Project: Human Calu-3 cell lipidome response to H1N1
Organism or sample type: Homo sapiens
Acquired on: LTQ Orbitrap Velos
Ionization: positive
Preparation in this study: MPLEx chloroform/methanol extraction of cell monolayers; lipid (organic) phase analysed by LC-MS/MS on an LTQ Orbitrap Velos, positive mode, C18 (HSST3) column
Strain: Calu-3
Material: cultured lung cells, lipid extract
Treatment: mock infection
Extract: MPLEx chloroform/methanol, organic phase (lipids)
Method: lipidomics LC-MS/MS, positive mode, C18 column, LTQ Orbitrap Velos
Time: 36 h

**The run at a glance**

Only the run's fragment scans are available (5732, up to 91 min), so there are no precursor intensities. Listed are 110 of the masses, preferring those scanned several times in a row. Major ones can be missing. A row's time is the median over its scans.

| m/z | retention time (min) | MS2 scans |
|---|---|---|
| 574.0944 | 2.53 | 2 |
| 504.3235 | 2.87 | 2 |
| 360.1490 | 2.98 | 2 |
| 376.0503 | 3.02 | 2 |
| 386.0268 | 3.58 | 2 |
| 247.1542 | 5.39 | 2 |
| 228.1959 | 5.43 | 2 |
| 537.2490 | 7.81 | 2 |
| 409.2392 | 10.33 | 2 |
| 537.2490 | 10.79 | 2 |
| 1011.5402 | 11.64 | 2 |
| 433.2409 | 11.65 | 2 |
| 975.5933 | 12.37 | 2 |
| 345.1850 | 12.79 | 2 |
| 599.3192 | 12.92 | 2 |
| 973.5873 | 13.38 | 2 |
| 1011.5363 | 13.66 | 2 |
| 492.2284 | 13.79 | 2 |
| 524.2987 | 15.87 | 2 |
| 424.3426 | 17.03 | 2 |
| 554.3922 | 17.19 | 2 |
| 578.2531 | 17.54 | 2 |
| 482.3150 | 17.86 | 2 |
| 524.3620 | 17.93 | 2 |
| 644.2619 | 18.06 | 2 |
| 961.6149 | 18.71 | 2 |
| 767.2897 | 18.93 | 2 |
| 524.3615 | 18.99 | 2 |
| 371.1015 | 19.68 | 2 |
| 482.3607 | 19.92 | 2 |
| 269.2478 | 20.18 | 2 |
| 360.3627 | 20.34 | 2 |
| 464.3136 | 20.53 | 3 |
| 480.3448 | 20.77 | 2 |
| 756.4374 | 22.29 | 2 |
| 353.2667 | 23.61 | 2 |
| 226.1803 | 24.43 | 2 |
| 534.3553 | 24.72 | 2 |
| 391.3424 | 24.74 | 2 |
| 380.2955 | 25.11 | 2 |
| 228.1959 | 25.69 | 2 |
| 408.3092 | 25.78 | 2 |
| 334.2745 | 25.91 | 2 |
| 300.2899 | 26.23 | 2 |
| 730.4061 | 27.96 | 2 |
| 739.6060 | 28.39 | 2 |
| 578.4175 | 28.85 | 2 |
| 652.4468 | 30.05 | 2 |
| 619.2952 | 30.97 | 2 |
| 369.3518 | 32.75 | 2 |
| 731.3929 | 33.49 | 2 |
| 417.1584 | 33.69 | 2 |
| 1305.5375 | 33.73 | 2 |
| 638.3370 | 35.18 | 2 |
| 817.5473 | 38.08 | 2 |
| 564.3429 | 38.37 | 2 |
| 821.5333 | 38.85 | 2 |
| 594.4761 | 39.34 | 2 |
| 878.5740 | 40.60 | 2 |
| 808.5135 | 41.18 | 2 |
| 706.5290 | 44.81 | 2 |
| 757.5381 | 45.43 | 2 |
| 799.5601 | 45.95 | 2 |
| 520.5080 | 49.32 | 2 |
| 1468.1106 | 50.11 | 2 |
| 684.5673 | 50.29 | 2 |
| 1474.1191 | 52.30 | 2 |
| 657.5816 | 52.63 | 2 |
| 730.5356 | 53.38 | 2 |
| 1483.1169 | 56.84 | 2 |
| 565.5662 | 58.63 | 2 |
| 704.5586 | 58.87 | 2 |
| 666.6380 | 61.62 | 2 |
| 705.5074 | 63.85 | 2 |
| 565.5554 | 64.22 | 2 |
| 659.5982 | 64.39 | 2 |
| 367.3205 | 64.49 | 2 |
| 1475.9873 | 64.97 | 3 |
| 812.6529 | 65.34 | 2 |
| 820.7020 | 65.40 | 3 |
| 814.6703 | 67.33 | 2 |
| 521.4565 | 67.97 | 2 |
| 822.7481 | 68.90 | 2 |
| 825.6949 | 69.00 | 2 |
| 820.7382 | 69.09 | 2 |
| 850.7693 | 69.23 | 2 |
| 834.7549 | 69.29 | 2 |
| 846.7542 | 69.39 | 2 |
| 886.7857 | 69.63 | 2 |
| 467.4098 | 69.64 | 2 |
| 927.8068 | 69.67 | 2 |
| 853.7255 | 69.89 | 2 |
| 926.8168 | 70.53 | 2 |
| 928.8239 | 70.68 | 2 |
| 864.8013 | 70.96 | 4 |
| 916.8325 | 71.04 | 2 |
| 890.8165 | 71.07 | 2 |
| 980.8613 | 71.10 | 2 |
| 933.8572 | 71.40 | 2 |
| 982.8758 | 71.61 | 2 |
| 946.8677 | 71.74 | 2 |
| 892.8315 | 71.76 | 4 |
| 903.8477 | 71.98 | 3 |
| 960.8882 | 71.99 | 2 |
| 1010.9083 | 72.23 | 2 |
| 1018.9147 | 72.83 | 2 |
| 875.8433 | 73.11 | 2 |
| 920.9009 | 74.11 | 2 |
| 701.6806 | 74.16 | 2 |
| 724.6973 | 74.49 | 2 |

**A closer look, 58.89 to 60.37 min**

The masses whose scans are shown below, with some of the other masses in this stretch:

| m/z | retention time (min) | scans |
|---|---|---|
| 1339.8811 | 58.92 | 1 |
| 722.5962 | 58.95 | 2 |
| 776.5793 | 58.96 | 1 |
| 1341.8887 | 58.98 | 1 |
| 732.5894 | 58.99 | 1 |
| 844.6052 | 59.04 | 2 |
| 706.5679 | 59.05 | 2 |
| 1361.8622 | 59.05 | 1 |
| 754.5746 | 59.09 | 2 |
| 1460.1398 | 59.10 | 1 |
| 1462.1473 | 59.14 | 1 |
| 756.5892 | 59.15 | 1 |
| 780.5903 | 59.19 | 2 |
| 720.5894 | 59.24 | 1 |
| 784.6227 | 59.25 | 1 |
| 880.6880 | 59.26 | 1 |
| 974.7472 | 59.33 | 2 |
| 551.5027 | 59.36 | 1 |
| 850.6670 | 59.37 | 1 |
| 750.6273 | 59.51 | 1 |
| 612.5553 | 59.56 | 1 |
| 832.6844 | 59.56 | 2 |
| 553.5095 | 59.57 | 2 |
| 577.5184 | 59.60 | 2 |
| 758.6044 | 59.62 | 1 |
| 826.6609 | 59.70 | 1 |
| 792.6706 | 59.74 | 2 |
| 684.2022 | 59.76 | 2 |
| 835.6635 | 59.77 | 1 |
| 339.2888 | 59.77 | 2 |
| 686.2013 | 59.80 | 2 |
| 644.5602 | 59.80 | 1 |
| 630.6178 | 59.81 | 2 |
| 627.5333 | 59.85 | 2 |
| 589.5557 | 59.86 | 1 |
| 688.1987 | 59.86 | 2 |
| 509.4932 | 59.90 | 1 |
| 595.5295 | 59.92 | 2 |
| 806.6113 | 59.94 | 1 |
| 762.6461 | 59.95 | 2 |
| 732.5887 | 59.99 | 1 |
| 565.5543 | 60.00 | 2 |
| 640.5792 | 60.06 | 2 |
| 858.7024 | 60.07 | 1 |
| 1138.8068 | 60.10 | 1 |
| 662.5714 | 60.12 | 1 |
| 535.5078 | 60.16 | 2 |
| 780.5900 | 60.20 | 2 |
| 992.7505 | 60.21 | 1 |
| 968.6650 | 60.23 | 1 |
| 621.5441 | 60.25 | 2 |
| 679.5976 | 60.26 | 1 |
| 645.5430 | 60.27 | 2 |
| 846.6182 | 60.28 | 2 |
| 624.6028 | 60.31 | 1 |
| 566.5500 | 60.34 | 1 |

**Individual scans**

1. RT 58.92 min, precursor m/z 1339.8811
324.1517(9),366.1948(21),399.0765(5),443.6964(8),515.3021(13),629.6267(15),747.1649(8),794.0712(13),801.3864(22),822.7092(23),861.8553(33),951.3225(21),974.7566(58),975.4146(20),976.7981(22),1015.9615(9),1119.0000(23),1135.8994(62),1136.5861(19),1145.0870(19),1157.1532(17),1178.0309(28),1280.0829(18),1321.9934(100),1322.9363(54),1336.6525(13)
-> Tentative composition C68H127N2O23+. Another ion of the same compound would help confirm this. Some main peaks are unassigned, so the spectrum may be mixed.

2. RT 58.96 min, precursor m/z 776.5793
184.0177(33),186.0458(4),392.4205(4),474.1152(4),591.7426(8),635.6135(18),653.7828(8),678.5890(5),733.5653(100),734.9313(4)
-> The ion is C42H83NO9P+. This scan alone may not settle the call.

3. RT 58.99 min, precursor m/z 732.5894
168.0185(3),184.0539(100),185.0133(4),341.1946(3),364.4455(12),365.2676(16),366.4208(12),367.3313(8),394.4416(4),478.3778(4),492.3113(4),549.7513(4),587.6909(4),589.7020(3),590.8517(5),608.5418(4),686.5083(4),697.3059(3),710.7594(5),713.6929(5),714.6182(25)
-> Tentative composition C41H83NO7P+.

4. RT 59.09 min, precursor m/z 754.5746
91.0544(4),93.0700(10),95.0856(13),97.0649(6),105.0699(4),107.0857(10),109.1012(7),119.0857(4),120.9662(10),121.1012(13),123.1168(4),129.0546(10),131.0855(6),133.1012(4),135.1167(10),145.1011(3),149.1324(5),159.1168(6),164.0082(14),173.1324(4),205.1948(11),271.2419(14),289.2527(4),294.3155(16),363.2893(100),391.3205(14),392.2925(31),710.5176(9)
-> The ion is C43H81NO7P+. Confidence 1.00.
Annotated peaks: 392.2925: C20H43NO4P+ | 391.3205: C25H43O3+ | 363.2893: C23H39O3+ | 294.3155: C20H40N+ | 271.2419: C20H31+ | 205.1948: C15H25+ | 159.1168: C12H15+ | 149.1324: C11H17+ | 135.1167: C10H15+ | 131.0855: C10H11+ | 129.0546: C6H9O3+ | 123.1168: C9H15+ | 121.1012: C9H13+ | 119.0857: C9H11+ | 109.1012: C8H13+ | 107.0857: C8H11+ | 105.0699: C8H9+ | 97.0649: C6H9O+ | 95.0856: C7H11+ | 93.0700: C7H9+

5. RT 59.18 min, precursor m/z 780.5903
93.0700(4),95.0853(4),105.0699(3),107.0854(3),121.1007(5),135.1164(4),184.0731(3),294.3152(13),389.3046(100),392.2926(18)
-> The ion is C45H83NO7P+. Confidence 1.00. Likely class: Glycerophospholipids.
Annotated peaks: 392.2926: C20H43NO4P+ | 389.3046: C25H41O3+ | 294.3152: C20H40N+ | 121.1007: C9H13+

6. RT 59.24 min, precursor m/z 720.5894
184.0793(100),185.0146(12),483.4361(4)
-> The ion is C40H83NO7P+. This scan alone may not settle the call. Some main peaks are unassigned, so the spectrum may be mixed.

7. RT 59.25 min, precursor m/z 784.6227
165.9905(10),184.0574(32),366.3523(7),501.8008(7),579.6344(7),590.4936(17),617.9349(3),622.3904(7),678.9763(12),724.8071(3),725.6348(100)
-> Tentative composition C45H87NO7P+.

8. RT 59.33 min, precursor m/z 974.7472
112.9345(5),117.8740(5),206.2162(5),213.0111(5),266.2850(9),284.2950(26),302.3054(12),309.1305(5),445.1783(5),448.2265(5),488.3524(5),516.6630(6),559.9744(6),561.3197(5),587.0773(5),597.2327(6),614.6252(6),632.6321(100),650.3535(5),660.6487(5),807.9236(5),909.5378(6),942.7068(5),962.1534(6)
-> [M+H]+ of Hex2Cer 42:1;O2, C54H103NO13. Confidence 1.00.
Annotated peaks: 632.6321: C42H82NO2+ | 614.6252: C42H80NO+ | 488.3524: C33H46NO2+ | 302.3054: C18H40NO2+ | 284.2950: C18H38NO+ | 266.2850: C18H36N+

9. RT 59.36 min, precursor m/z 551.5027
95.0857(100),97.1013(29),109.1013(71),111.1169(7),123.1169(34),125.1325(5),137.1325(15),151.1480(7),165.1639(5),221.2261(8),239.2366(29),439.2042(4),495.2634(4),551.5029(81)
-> The ion is C35H67O4+. Confidence 1.00.
Annotated peaks: 551.5029: precursor | 239.2366: C16H31O+ | 221.2261: C16H29+ | 165.1639: C12H21+ | 151.1480: C11H19+ | 137.1325: C10H17+ | 125.1325: C9H17+ | 123.1169: C9H15+ | 111.1169: C8H15+ | 109.1013: C8H13+ | 97.1013: C7H13+ | 95.0857: C7H11+

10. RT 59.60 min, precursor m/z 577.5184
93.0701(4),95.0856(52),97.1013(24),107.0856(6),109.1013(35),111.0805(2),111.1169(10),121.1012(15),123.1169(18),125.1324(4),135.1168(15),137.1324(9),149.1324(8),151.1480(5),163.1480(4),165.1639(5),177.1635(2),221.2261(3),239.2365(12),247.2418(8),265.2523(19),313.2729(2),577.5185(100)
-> The ion is C37H69O4+. Confidence 1.00.
Annotated peaks: 577.5185: precursor | 265.2523: C18H33O+ | 247.2418: C18H31+ | 239.2365: C16H31O+ | 221.2261: C16H29+ | 165.1639: C12H21+ | 163.1480: C12H19+ | 151.1480: C11H19+ | 149.1324: C11H17+ | 137.1324: C10H17+ | 135.1168: C10H15+ | 125.1324: C9H17+ | 123.1169: C9H15+ | 121.1012: C9H13+ | 111.1169: C8H15+ | 111.0805: C7H11O+ | 109.1013: C8H13+ | 107.0856: C8H11+ | 97.1013: C7H13+ | 95.0856: C7H11+ | 93.0701: C7H9+

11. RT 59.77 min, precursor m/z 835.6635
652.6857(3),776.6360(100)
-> Tentative composition C47H93N2NaO6P+. This scan alone may not settle the call.

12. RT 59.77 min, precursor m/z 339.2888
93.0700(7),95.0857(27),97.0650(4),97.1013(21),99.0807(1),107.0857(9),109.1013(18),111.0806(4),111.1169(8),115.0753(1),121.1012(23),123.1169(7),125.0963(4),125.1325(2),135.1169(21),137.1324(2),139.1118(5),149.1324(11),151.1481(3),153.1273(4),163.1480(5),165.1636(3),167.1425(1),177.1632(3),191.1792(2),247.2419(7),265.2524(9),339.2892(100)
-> The ion is C21H39O3+. Confidence 1.00.
Annotated peaks: 339.2892: precursor | 265.2524: C18H33O+ (C3H6O2 lost) | 247.2419: C18H31+ (C3H8O3 lost) | 191.1792: C14H23+ | 177.1632: C13H21+ | 167.1425: C11H19O+ | 165.1636: C12H21+ | 163.1480: C12H19+ | 153.1273: C10H17O+ | 151.1481: C11H19+ | 149.1324: C11H17+ | 139.1118: C9H15O+ | 137.1324: C10H17+ | 135.1169: C10H15+ | 125.1325: C9H17+ | 125.0963: C8H13O+ | 123.1169: C9H15+ | 121.1012: C9H13+ | 111.1169: C8H15+ | 111.0806: C7H11O+ | 109.1013: C8H13+ | 107.0857: C8H11+ | 99.0807: C6H11O+ | 97.1013: C7H13+ | 97.0650: C6H9O+ | 95.0857: C7H11+ | 93.0700: C7H9+

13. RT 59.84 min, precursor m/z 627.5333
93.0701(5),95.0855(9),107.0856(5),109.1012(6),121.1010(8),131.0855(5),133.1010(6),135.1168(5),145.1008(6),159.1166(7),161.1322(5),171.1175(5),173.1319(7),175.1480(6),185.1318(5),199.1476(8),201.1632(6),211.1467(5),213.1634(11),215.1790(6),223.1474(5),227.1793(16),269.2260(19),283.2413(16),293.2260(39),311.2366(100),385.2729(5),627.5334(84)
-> The ion is C41H71O4+. Confidence 0.99.
Annotated peaks: 627.5334: precursor | 385.2729: C25H37O3+ | 311.2366: C22H31O+ | 293.2260: C22H29+ | 283.2413: C21H31+ | 269.2260: C20H29+ | 227.1793: C17H23+ | 223.1474: C17H19+ | 215.1790: C16H23+ | 213.1634: C16H21+ | 201.1632: C15H21+ | 199.1476: C15H19+ | 185.1318: C14H17+ | 175.1480: C13H19+ | 173.1319: C13H17+ | 171.1175: C13H15+ | 161.1322: C12H17+ | 159.1166: C12H15+ | 145.1008: C11H13+ | 135.1168: C10H15+ | 133.1010: C10H13+ | 131.0855: C10H11+ | 121.1010: C9H13+ | 109.1012: C8H13+ | 107.0856: C8H11+ | 95.0855: C7H11+ | 93.0701: C7H9+

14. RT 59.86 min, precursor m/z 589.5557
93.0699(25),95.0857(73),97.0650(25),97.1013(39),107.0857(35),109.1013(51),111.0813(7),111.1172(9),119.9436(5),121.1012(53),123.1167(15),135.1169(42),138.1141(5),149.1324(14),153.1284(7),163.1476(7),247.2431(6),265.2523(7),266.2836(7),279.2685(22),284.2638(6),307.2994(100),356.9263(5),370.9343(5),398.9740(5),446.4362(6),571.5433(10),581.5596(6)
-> The ion is C39H73O3+. Confidence 0.99.
Annotated peaks: 571.5433: C39H71O2+ (H2O lost) | 307.2994: C21H39O+ | 279.2685: C19H35O+ | 265.2523: C18H33O+ | 247.2431: C18H31+ | 163.1476: C12H19+ | 149.1324: C11H17+ | 135.1169: C10H15+ | 123.1167: C9H15+ | 121.1012: C9H13+ | 111.1172: C8H15+ | 111.0813: C7H11O+ | 109.1013: C8H13+ | 107.0857: C8H11+ | 97.1013: C7H13+ | 97.0650: C6H9O+ | 95.0857: C7H11+ | 93.0699: C7H9+

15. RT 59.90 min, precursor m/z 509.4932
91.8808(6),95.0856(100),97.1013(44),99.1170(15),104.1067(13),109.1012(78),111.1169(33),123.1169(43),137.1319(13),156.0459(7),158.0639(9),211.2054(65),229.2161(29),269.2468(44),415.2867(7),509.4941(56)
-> Tentative composition C33H65O3+. Confidence 0.81.
Annotated peaks: 509.4941: precursor | 269.2468: C17H33O2+ | 229.2161: C14H29O2+ | 211.2054: C14H27O+ | 137.1319: C10H17+ | 123.1169: C9H15+ | 111.1169: C8H15+ | 109.1012: C8H13+ | 99.1170: C7H15+ | 97.1013: C7H13+ | 95.0856: C7H11+

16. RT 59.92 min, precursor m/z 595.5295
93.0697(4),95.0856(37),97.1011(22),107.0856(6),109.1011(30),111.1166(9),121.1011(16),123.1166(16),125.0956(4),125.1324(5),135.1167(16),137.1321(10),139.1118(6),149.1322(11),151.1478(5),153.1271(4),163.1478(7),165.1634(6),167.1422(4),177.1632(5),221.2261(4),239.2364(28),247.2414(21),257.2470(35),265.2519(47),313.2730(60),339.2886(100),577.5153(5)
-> Likely formula C37H70O5 ([M+H]+, ion C37H71O5+). Confidence 0.94.
Annotated peaks: 339.2886: C21H39O3+ | 313.2730: C19H37O3+ | 265.2519: C18H33O+ | 257.2470: C16H33O2+ | 247.2414: C18H31+ | 239.2364: C16H31O+ | 221.2261: C16H29+ | 177.1632: C13H21+ | 167.1422: C11H19O+ | 165.1634: C12H21+ | 163.1478: C12H19+ | 153.1271: C10H17O+ | 151.1478: C11H19+ | 149.1322: C11H17+ | 139.1118: C9H15O+ | 137.1321: C10H17+ | 135.1167: C10H15+ | 125.1324: C9H17+ | 125.0956: C8H13O+ | 123.1166: C9H15+ | 121.1011: C9H13+ | 111.1166: C8H15+ | 109.1011: C8H13+ | 107.0856: C8H11+ | 97.1011: C7H13+ | 95.0856: C7H11+

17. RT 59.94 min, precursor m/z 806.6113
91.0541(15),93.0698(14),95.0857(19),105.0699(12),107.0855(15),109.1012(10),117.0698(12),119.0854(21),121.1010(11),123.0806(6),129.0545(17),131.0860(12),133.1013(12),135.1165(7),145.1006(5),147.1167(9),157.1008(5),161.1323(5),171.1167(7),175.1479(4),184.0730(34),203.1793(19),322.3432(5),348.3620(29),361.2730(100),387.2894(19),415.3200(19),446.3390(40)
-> The ion is C47H85NO7P+. Confidence 0.97. Likely class: Glycerophospholipids.
Annotated peaks: 446.3390: C24H49NO4P+ | 415.3200: C27H43O3+ | 387.2894: C25H39O3+ | 361.2730: C23H37O3+ | 348.3620: C24H46N+ | 203.1793: C15H23+ | 184.0730: C5H15NO4P+ | 175.1479: C13H19+ | 171.1167: C13H15+ | 161.1323: C12H17+ | 157.1008: C12H13+ | 147.1167: C11H15+ | 145.1006: C11H13+ | 135.1165: C10H15+ | 133.1013: C10H13+ | 131.0860: C10H11+ | 129.0545: C6H9O3+ | 123.0806: C8H11O+ | 121.1010: C9H13+ | 119.0854: C9H11+ | 117.0698: C9H9+ | 109.1012: C8H13+ | 107.0855: C8H11+ | 105.0699: C8H9+ | 95.0857: C7H11+ | 93.0698: C7H9+ | 91.0541: C7H7+

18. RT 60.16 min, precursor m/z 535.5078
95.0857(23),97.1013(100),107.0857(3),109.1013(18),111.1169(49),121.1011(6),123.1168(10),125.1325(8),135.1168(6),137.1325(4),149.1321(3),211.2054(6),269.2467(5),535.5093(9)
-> Tentative composition C35H67O3+. Confidence 0.58.
Annotated peaks: 535.5093: precursor | 269.2467: C17H33O2+ | 211.2054: C14H27O+ | 137.1325: C10H17+ | 135.1168: C10H15+ | 125.1325: C9H17+ | 123.1168: C9H15+ | 121.1011: C9H13+ | 111.1169: C8H15+ | 109.1013: C8H13+ | 97.1013: C7H13+ | 95.0857: C7H11+

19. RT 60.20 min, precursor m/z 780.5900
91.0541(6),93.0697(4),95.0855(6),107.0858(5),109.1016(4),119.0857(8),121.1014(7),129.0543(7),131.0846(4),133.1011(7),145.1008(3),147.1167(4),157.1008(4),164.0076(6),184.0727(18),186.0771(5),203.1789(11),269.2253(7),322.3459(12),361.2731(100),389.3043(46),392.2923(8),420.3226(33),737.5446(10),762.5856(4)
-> The ion is C45H83NO7P+. Confidence 1.00.
Annotated peaks: 737.5446: C43H78O7P+ (C2H5N lost) | 420.3226: C22H47NO4P+ | 392.2923: C20H43NO4P+ | 389.3043: C25H41O3+ | 361.2731: C23H37O3+ | 322.3459: C22H44N+ | 269.2253: C20H29+ | 203.1789: C15H23+ | 184.0727: C5H15NO4P+ | 157.1008: C12H13+ | 133.1011: C10H13+ | 129.0543: C6H9O3+ | 121.1014: C9H13+ | 119.0857: C9H11+ | 107.0858: C8H11+ | 95.0855: C7H11+ | 93.0697: C7H9+ | 91.0541: C7H7+

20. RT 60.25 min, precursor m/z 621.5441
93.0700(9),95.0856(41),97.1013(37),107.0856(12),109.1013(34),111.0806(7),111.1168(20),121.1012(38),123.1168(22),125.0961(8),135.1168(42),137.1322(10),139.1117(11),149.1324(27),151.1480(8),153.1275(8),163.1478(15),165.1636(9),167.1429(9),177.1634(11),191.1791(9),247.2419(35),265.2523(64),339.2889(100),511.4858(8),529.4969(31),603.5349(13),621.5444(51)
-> Tentative composition C39H73O5+.
Annotated peaks: 621.5444: precursor | 603.5349: C39H71O4+ (H2O lost) | 529.4969: C36H65O2+ (C3H8O3 lost) | 511.4858: C36H63O+ | 339.2889: C21H39O3+ | 265.2523: C18H33O+ | 247.2419: C18H31+ | 191.1791: C14H23+ | 177.1634: C13H21+ | 167.1429: C11H19O+ | 165.1636: C12H21+ | 163.1478: C12H19+ | 153.1275: C10H17O+ | 151.1480: C11H19+ | 149.1324: C11H17+ | 139.1117: C9H15O+ | 137.1322: C10H17+ | 135.1168: C10H15+ | 125.0961: C8H13O+ | 123.1168: C9H15+ | 121.1012: C9H13+ | 111.1168: C8H15+ | 111.0806: C7H11O+ | 109.1013: C8H13+ | 107.0856: C8H11+ | 97.1013: C7H13+ | 95.0856: C7H11+ | 93.0700: C7H9+

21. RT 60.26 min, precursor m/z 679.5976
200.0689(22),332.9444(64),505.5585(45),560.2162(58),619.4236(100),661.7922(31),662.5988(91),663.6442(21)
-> Reads as inorganic or metal-containing ion. Confidence 0.65.

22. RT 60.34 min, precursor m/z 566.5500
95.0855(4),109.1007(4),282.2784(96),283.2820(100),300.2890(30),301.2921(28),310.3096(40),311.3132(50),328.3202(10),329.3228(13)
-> Likely formula C36H71NO3 ([M+H]+, ion C36H72NO3+).

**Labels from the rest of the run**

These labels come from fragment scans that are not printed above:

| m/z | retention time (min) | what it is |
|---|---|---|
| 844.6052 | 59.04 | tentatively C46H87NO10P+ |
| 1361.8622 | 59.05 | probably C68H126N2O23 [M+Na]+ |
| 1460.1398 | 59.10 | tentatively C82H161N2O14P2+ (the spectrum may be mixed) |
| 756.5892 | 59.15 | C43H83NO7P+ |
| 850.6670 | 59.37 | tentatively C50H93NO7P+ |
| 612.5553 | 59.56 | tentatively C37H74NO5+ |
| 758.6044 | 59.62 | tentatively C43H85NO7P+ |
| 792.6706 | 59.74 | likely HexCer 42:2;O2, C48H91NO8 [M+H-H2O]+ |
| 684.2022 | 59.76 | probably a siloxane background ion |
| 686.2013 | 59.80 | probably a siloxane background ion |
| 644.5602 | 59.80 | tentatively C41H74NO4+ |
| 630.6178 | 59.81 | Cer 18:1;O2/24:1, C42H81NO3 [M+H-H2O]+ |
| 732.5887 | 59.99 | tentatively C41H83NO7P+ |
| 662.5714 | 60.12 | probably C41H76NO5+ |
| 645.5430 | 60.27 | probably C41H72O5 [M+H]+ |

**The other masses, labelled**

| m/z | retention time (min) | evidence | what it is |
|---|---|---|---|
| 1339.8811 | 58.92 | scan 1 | tentatively C68H127N2O23+ (the spectrum may be mixed) |
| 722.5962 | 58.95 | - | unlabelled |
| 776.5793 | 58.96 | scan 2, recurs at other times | probably C42H83NO9P+ (perhaps background, or a peak's tail) |
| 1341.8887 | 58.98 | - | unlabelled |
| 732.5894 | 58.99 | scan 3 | tentatively C41H83NO7P+ |
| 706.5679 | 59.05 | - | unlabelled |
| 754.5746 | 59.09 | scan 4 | C43H81NO7P+ |
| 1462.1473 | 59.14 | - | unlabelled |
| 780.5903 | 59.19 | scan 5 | C45H83NO7P+ |
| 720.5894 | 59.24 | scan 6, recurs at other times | probably C40H83NO7P+ (the spectrum may be mixed) (perhaps background, or a peak's tail) |
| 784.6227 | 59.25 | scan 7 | tentatively C45H87NO7P+ |
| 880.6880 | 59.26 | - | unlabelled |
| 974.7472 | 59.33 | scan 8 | Hex2Cer 42:1;O2, C54H103NO13 [M+H]+ |
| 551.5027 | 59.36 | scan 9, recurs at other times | C35H67O4+ (perhaps background, or a peak's tail) |
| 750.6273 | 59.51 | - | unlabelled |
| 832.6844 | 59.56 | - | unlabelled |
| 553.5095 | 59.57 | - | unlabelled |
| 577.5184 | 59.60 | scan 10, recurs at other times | C37H69O4+ (perhaps background, or a peak's tail) |
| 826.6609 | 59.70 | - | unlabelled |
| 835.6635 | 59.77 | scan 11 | tentatively C47H93N2NaO6P+ |
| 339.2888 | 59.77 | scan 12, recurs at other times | C21H39O3+ (perhaps background, or a peak's tail) |
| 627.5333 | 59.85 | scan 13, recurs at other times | C41H71O4+ (perhaps background, or a peak's tail) |
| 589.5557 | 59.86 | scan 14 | C39H73O3+ |
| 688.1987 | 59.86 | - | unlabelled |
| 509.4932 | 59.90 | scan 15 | tentatively C33H65O3+ |
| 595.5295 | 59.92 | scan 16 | probably C37H70O5 [M+H]+ |
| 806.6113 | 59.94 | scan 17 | C47H85NO7P+ |
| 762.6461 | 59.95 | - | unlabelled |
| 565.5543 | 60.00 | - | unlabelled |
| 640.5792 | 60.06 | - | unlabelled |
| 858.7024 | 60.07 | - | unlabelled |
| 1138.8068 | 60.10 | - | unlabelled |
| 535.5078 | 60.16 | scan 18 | tentatively C35H67O3+ |
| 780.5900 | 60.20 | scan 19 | C45H83NO7P+ |
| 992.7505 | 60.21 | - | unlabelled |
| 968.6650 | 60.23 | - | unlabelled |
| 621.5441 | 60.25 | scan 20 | tentatively C39H73O5+ |
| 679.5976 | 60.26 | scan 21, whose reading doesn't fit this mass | unlabelled |
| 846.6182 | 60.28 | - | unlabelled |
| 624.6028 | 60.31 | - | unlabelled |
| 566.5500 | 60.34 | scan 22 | probably C36H71NO3 [M+H]+ |